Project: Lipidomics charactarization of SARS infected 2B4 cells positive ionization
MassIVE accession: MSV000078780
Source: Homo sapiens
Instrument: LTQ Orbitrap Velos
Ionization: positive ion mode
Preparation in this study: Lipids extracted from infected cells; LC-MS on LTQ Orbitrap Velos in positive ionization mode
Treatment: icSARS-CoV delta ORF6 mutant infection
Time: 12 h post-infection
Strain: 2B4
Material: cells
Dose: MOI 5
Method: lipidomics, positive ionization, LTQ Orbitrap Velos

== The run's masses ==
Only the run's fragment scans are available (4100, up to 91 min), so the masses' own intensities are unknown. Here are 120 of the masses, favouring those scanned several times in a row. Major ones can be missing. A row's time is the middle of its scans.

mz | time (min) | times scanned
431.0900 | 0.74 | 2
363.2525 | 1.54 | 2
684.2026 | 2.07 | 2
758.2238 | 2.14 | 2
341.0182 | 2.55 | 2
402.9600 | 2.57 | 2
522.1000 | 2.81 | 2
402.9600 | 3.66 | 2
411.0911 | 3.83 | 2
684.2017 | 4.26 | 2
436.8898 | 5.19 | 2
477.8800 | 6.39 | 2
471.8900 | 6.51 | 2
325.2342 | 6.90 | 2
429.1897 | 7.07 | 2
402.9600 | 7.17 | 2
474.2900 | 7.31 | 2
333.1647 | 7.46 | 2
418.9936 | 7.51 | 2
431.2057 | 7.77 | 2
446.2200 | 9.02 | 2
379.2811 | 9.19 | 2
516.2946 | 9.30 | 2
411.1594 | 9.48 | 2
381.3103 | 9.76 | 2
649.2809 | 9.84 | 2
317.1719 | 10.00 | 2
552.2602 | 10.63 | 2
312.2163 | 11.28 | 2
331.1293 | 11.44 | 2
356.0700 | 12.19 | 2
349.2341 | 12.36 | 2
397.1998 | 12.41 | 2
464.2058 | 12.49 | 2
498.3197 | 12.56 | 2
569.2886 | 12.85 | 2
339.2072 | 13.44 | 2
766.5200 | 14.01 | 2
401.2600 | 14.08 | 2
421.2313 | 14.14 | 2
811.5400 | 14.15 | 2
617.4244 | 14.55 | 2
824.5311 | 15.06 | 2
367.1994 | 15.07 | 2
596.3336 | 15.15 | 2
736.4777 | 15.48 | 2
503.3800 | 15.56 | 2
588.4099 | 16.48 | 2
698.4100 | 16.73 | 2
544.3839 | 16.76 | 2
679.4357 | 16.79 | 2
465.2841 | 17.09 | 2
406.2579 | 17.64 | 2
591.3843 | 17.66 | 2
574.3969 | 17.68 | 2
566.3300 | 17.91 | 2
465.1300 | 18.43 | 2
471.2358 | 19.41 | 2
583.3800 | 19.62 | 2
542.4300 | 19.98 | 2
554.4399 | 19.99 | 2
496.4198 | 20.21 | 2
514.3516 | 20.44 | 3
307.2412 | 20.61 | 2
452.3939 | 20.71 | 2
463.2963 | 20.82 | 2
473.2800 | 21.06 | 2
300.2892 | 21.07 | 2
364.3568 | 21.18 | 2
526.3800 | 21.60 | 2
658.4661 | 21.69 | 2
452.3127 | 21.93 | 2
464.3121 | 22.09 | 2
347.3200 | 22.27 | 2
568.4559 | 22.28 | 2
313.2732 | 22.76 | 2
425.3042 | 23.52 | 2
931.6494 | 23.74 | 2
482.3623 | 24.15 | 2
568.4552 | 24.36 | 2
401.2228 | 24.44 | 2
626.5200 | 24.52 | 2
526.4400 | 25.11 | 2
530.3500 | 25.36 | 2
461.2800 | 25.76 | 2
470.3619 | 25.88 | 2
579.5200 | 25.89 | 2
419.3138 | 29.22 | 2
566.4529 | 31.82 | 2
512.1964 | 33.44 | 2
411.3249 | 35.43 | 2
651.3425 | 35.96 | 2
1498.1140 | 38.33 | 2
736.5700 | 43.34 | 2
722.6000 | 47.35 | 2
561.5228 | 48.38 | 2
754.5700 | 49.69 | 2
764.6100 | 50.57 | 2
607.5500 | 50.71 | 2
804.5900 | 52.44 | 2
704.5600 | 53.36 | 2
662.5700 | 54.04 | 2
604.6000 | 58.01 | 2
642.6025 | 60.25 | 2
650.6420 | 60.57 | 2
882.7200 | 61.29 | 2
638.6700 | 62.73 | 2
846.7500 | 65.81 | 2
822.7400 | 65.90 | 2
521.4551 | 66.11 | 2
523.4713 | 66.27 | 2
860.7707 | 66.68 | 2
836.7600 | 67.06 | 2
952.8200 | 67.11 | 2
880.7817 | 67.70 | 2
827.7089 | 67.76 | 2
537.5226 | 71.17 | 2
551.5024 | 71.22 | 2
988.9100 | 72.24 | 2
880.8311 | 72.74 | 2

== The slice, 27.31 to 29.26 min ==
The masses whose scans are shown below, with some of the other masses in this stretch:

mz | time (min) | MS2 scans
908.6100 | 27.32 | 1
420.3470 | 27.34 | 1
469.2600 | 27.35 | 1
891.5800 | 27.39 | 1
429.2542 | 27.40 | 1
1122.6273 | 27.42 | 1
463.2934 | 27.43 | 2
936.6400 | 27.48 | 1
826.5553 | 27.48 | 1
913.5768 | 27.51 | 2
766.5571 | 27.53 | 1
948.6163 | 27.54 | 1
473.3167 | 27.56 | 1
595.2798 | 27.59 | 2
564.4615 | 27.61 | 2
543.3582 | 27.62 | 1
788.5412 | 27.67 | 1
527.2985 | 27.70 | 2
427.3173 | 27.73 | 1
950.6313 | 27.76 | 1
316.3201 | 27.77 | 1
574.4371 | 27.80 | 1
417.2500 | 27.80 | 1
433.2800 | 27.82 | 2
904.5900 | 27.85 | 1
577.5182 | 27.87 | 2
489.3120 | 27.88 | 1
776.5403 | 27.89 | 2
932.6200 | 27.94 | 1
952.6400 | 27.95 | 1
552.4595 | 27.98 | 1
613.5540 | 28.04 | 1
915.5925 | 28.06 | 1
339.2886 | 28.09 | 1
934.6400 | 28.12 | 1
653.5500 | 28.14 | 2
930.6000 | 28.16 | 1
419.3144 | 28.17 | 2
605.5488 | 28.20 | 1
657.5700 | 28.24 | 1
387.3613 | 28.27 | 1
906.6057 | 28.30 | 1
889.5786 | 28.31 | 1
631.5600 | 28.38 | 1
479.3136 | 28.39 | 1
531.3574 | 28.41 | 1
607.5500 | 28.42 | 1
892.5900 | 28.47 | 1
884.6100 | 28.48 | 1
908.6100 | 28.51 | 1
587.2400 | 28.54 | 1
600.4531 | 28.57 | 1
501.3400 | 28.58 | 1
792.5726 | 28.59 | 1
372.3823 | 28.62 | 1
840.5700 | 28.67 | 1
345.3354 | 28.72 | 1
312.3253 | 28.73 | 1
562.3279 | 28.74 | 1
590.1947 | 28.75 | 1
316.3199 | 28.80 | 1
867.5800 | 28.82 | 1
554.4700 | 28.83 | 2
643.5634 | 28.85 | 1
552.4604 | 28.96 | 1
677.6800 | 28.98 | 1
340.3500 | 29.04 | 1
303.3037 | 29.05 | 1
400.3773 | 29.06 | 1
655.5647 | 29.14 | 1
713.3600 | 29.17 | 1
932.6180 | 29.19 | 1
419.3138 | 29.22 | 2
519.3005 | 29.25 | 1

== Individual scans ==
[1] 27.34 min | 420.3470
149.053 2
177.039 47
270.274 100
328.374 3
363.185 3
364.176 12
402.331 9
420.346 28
Ion formula probably C26H46NO3+. A better scan would help confirm this. Some main peaks are unassigned, so the spectrum may be mixed.

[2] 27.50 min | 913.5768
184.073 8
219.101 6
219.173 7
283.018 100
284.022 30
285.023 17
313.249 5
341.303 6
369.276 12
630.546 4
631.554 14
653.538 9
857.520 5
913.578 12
Ion C47H87NaO13P+, likely [M+Na]+ of C47H87O13P; structure open. (p = 0.81). Class: Glycerophospholipids.
Peaks: 219.101 = C13H15O3+ | 219.173 = C15H23O+ | 283.018 = C6H13NaO9P+ | 313.249 = C20H34NaO+ | 913.578 = C47H87NaO13P+ precursor

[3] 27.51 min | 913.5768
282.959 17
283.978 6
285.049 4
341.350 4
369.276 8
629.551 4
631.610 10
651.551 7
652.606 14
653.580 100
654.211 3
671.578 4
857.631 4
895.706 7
Ion C47H87NaO13P+, likely [M+Na]+ of C47H87O13P; structure open. A better scan would help confirm this. (p = 0.76).
Peaks: 651.551 = C38H76NaO6+

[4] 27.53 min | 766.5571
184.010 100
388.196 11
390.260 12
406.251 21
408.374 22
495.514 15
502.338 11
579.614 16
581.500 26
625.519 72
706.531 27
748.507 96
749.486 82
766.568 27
Ion formula probably C40H81NO10P+.

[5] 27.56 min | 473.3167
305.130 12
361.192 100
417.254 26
Ion C29H46O3P+, likely [M+H]+ of C29H45O3P; structure open. (p = 0.70). Class: Benzene and substituted derivatives.
Peaks: 305.130 = C17H22O3P+ | 361.192 = C21H30O3P+ | 417.254 = C25H38O3P+

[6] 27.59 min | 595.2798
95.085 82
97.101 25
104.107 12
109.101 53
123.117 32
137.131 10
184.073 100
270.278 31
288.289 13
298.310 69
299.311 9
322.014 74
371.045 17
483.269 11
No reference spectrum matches. No confident formula. Small ions: 123.117 C9H15+, 109.101 C8H13+, 104.107 C5H14NO+, 97.101 C7H13+, 95.085 C7H11+.

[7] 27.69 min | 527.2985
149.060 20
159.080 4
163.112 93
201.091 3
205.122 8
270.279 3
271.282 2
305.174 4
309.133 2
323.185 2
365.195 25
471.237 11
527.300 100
Ion C31H43O7+, likely [M+H]+ of C31H42O7; structure open. (p = 0.86).
Chance of each structure: CC(C)(C)c1cc(CCC(=O)OCC2(COC(=O)CCc3ccc(O)c(C(C)(C)C)c3)COC2)ccc1O as [M+H]+ (in silico), p=0.17 | CC(C)(C)c1cc(CCC(=O)OCC(CO)(CO)COC(=O)CCc2ccc(O)c(C(C)(C)C)c2)ccc1O as [M+H-H2O]+, p=0.10 | something else, p=0.73
Peaks: 149.060 = C9H9O2+ | 159.080 = C11H11O+ | 163.112 = C11H15O+ | 205.122 = C13H17O2+ | 305.174 = C18H25O4+ | 365.195 = C20H29O6+ | 471.237 = C27H35O7+ | 527.300 = C31H43O7+ precursor

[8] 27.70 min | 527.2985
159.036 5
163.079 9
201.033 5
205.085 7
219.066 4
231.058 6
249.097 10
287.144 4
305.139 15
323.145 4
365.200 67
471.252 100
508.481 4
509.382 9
Ion formula probably C31H43O7+. A better scan would help confirm this.

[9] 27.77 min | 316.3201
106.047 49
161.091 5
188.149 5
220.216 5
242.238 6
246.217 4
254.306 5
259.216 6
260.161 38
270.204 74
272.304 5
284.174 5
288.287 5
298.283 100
Ion formula probably C19H42NO2+. A better scan would help confirm this.

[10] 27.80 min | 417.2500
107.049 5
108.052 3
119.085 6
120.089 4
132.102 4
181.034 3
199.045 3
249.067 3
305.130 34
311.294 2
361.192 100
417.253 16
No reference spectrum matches. No confident formula. Small ions: 119.085 C9H11+, 107.049 C7H7O+.

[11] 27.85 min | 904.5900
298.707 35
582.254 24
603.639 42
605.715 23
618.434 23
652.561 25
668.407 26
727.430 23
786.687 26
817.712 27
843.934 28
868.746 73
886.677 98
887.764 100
Ion formula probably C47H87NO13P+. A better scan would help confirm this. Some main peaks are unassigned, so the spectrum may be mixed.

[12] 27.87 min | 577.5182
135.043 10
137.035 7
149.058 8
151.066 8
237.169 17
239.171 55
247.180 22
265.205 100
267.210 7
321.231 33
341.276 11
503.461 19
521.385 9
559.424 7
Composition C37H69O4+; not identified further. A better scan would help confirm this. Some main peaks are unassigned, so the spectrum may be mixed.

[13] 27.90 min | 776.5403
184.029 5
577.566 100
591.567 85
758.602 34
Composition C41H79NO10P+; not identified further. A better scan would help confirm this.

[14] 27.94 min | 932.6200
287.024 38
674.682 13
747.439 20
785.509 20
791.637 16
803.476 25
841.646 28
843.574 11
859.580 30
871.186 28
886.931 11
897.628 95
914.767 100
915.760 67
Ion formula probably C49H91NO13P+. Some main peaks are unassigned, so the spectrum may be mixed.

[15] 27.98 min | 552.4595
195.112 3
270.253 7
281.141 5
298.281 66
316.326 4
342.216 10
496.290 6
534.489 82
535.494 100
Ion formula probably C33H62NO5+. A better scan would help confirm this. Some main peaks are unassigned, so the spectrum may be mixed.

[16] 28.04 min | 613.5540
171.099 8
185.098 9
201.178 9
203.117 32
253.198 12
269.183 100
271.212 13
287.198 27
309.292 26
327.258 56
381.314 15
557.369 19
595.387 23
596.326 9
Ion formula probably C41H73O3+. This ion alone may not settle the call. Some main peaks are unassigned, so the spectrum may be mixed.

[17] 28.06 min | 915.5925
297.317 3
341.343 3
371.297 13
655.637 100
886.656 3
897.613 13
Likely the lipid PI 40:4 (C49H87O13P, [M+H]+). A better scan would help confirm this. (p = 0.71).
Peaks: 655.637 = C45H83O2+

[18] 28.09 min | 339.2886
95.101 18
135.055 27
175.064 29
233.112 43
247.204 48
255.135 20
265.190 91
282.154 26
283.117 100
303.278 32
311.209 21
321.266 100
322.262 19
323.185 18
Ion formula probably C21H39O3+. A better scan would help confirm this. Some main peaks are unassigned, so the spectrum may be mixed.

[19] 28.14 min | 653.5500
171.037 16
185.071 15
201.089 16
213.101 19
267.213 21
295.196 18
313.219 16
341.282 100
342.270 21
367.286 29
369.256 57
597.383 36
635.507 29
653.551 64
Composition C43H73O4+; not identified further. A better scan would help confirm this. Some main peaks are unassigned, so the spectrum may be mixed.

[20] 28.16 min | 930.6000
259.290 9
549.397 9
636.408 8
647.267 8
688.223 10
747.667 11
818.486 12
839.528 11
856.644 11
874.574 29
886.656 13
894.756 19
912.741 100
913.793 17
Ion formula probably C49H89NO13P+. This ion alone may not settle the call. Some main peaks are unassigned, so the spectrum may be mixed.

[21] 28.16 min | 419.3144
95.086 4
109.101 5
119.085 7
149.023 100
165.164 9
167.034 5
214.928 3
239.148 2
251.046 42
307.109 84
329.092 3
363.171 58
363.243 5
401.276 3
Ion C26H43O4+, likely [M+H]+ of C26H42O4; structure open. Some main peaks are unassigned, so the spectrum may be mixed.

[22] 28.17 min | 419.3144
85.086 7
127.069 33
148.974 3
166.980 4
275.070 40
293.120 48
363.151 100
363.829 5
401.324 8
Composition C26H43O4+; not identified further. A better scan would help confirm this. Some main peaks are unassigned, so the spectrum may be mixed.

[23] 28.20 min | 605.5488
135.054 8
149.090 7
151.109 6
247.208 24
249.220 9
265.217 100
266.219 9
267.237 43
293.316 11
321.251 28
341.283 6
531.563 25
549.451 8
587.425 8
Ion formula probably C39H73O4+.

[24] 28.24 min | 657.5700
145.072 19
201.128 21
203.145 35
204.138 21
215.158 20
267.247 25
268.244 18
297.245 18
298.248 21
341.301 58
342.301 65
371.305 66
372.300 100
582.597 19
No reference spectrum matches. No confident formula.

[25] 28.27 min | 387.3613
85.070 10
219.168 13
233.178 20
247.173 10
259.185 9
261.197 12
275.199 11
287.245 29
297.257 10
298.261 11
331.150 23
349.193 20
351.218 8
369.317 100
Ion formula probably C27H47O+. A better scan would help confirm this. Some main peaks are unassigned, so the spectrum may be mixed.

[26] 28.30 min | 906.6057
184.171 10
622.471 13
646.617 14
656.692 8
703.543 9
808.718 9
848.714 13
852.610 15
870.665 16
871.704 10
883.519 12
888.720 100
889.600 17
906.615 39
Ion formula probably C47H89NO13P+. This ion alone may not settle the call. Some main peaks are unassigned, so the spectrum may be mixed.

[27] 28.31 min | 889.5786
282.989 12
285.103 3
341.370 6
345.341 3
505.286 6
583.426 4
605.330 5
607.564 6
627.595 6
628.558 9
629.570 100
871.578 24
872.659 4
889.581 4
Tentatively the lipid PI 38:3 (C47H85O13P, [M+H]+). A better scan would help confirm this. (p = 0.69).
Peaks: 605.330 = C26H54O13P+ | 607.564 = C39H75O4+ | 627.595 = C39H79O5+ | 629.570 = C38H77O6+ | 889.581 = C47H86O13P+ precursor

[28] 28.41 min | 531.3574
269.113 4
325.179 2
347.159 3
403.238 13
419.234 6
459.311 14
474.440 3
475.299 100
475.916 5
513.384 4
Ion formula probably C32H52O4P+. (p = 0.73). Class: Benzene and substituted derivatives. A better scan would help confirm this.
Chance of each structure for C32H51O4P [M+H]+: CC(C)(C)c1ccc(OP(OCCCCO)Oc2ccc(C(C)(C)C)cc2C(C)(C)C)c(C(C)(C)C)c1 (in silico), p=0.10 | something else, p=0.90
Peaks: 403.238 = C24H36O3P+ | 419.234 = C24H36O4P+ | 475.299 = C28H44O4P+

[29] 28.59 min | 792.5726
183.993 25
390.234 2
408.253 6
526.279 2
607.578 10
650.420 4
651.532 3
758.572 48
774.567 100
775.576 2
Tentatively the lipid PS 36:0 (C42H82NO10P, [M+H]+). A better scan would help confirm this. (p = 0.66).
Peaks: 183.993 = C7H5O4P+• | 774.567 = C42H81NO9P+

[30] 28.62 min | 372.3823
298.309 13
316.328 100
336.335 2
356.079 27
Composition C23H50NO2+; not identified further. A better scan would help confirm this. Some main peaks are unassigned, so the spectrum may be mixed.

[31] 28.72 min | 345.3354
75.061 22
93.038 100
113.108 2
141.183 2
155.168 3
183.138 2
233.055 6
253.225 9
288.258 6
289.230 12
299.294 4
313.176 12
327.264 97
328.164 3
Ion formula probably C21H45O3+. Some main peaks are unassigned, so the spectrum may be mixed.

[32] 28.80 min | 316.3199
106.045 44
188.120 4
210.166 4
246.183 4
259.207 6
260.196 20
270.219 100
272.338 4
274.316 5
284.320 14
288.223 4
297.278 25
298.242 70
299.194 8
Ion formula probably C19H42NO2+.

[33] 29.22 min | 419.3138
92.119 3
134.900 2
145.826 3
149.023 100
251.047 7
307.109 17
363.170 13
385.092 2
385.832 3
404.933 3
Ion C26H43O4+, likely [M+H]+ of C26H42O4; structure open. (p = 0.70).
Chance of each structure for C26H42O4 [M+H]+: Diisononyl phthalate, CC(C)CCCCCCOC(=O)c1ccccc1C(=O)OCCCCCCC(C)C, p=0.15 | Octyl decyl phthalate, CCCCCCCCCCOC(=O)c1ccccc1C(=O)OCCCCCCCC, p=0.04 | something else, p=0.81
Peaks: 149.023 = C8H5O3+

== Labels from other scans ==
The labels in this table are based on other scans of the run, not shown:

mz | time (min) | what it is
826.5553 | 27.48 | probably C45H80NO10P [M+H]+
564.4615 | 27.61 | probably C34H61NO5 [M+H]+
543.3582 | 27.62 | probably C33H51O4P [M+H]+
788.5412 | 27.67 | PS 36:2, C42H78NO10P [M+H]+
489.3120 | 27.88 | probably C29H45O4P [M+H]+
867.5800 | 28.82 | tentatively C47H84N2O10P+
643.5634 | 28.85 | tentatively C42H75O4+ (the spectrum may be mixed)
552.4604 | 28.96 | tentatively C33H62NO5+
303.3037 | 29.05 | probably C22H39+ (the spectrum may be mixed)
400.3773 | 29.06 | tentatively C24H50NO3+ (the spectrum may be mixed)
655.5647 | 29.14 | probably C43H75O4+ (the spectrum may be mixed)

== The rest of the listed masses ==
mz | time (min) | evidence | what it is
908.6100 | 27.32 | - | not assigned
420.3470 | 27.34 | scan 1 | tentatively C26H46NO3+ (the spectrum may be mixed)
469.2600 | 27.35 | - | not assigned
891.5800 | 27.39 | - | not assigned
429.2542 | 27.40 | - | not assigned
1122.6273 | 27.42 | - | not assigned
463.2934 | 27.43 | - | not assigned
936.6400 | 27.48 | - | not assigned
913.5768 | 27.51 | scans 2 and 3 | probably C47H87O13P [M+Na]+
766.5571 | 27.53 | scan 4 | tentatively C40H81NO10P+
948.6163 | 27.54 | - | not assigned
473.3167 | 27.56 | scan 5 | probably C29H45O3P [M+H]+
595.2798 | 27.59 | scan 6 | not assigned
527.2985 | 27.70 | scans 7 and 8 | probably C31H42O7 [M+H]+
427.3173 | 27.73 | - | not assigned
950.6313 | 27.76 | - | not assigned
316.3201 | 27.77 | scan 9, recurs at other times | tentatively C19H42NO2+ (perhaps background, or a peak's tail)
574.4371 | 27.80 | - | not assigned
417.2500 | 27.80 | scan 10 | not assigned
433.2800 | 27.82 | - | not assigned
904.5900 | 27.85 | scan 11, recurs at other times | tentatively C47H87NO13P+ (the spectrum may be mixed) (perhaps background, or a peak's tail)
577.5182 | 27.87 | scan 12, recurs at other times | probably C37H69O4+ (the spectrum may be mixed) (perhaps background, or a peak's tail)
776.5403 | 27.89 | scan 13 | probably C41H79NO10P+
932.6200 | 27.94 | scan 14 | tentatively C49H91NO13P+ (the spectrum may be mixed)
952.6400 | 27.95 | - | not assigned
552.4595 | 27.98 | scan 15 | tentatively C33H62NO5+ (the spectrum may be mixed)
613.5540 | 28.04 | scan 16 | tentatively C41H73O3+ (the spectrum may be mixed)
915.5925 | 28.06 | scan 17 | likely PI 40:4, C49H87O13P [M+H]+
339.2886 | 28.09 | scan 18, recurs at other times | tentatively C21H39O3+ (the spectrum may be mixed) (perhaps background, or a peak's tail)
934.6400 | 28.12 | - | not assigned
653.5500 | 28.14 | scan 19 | probably C43H73O4+ (the spectrum may be mixed)
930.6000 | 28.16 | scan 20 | tentatively C49H89NO13P+ (the spectrum may be mixed)
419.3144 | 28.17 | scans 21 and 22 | probably C26H42O4 [M+H]+ (the spectrum may be mixed)
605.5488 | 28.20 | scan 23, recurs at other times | tentatively C39H73O4+ (perhaps background, or a peak's tail)
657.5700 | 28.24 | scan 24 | not assigned
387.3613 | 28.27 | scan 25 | tentatively C27H47O+ (the spectrum may be mixed)
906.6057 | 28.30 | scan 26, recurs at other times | tentatively C47H89NO13P+ (the spectrum may be mixed) (perhaps background, or a peak's tail)
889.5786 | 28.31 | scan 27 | tentatively PI 38:3, C47H85O13P [M+H]+
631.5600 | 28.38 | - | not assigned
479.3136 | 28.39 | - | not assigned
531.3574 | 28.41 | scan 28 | tentatively C32H52O4P+
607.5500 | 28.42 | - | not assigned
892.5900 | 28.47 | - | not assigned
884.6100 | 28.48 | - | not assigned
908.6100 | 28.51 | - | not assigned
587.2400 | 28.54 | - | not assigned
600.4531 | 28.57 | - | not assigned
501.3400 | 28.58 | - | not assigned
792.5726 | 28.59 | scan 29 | tentatively PS 36:0, C42H82NO10P [M+H]+
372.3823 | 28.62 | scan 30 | probably C23H50NO2+ (the spectrum may be mixed)
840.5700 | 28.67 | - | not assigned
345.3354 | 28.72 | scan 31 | tentatively C21H45O3+ (the spectrum may be mixed)
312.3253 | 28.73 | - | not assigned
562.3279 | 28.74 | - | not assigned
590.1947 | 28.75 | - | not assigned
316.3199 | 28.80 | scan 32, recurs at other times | tentatively C19H42NO2+ (perhaps background, or a peak's tail)
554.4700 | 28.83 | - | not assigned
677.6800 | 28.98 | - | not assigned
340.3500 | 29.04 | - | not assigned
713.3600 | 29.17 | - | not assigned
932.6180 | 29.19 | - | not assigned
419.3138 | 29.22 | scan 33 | probably C26H42O4 [M+H]+
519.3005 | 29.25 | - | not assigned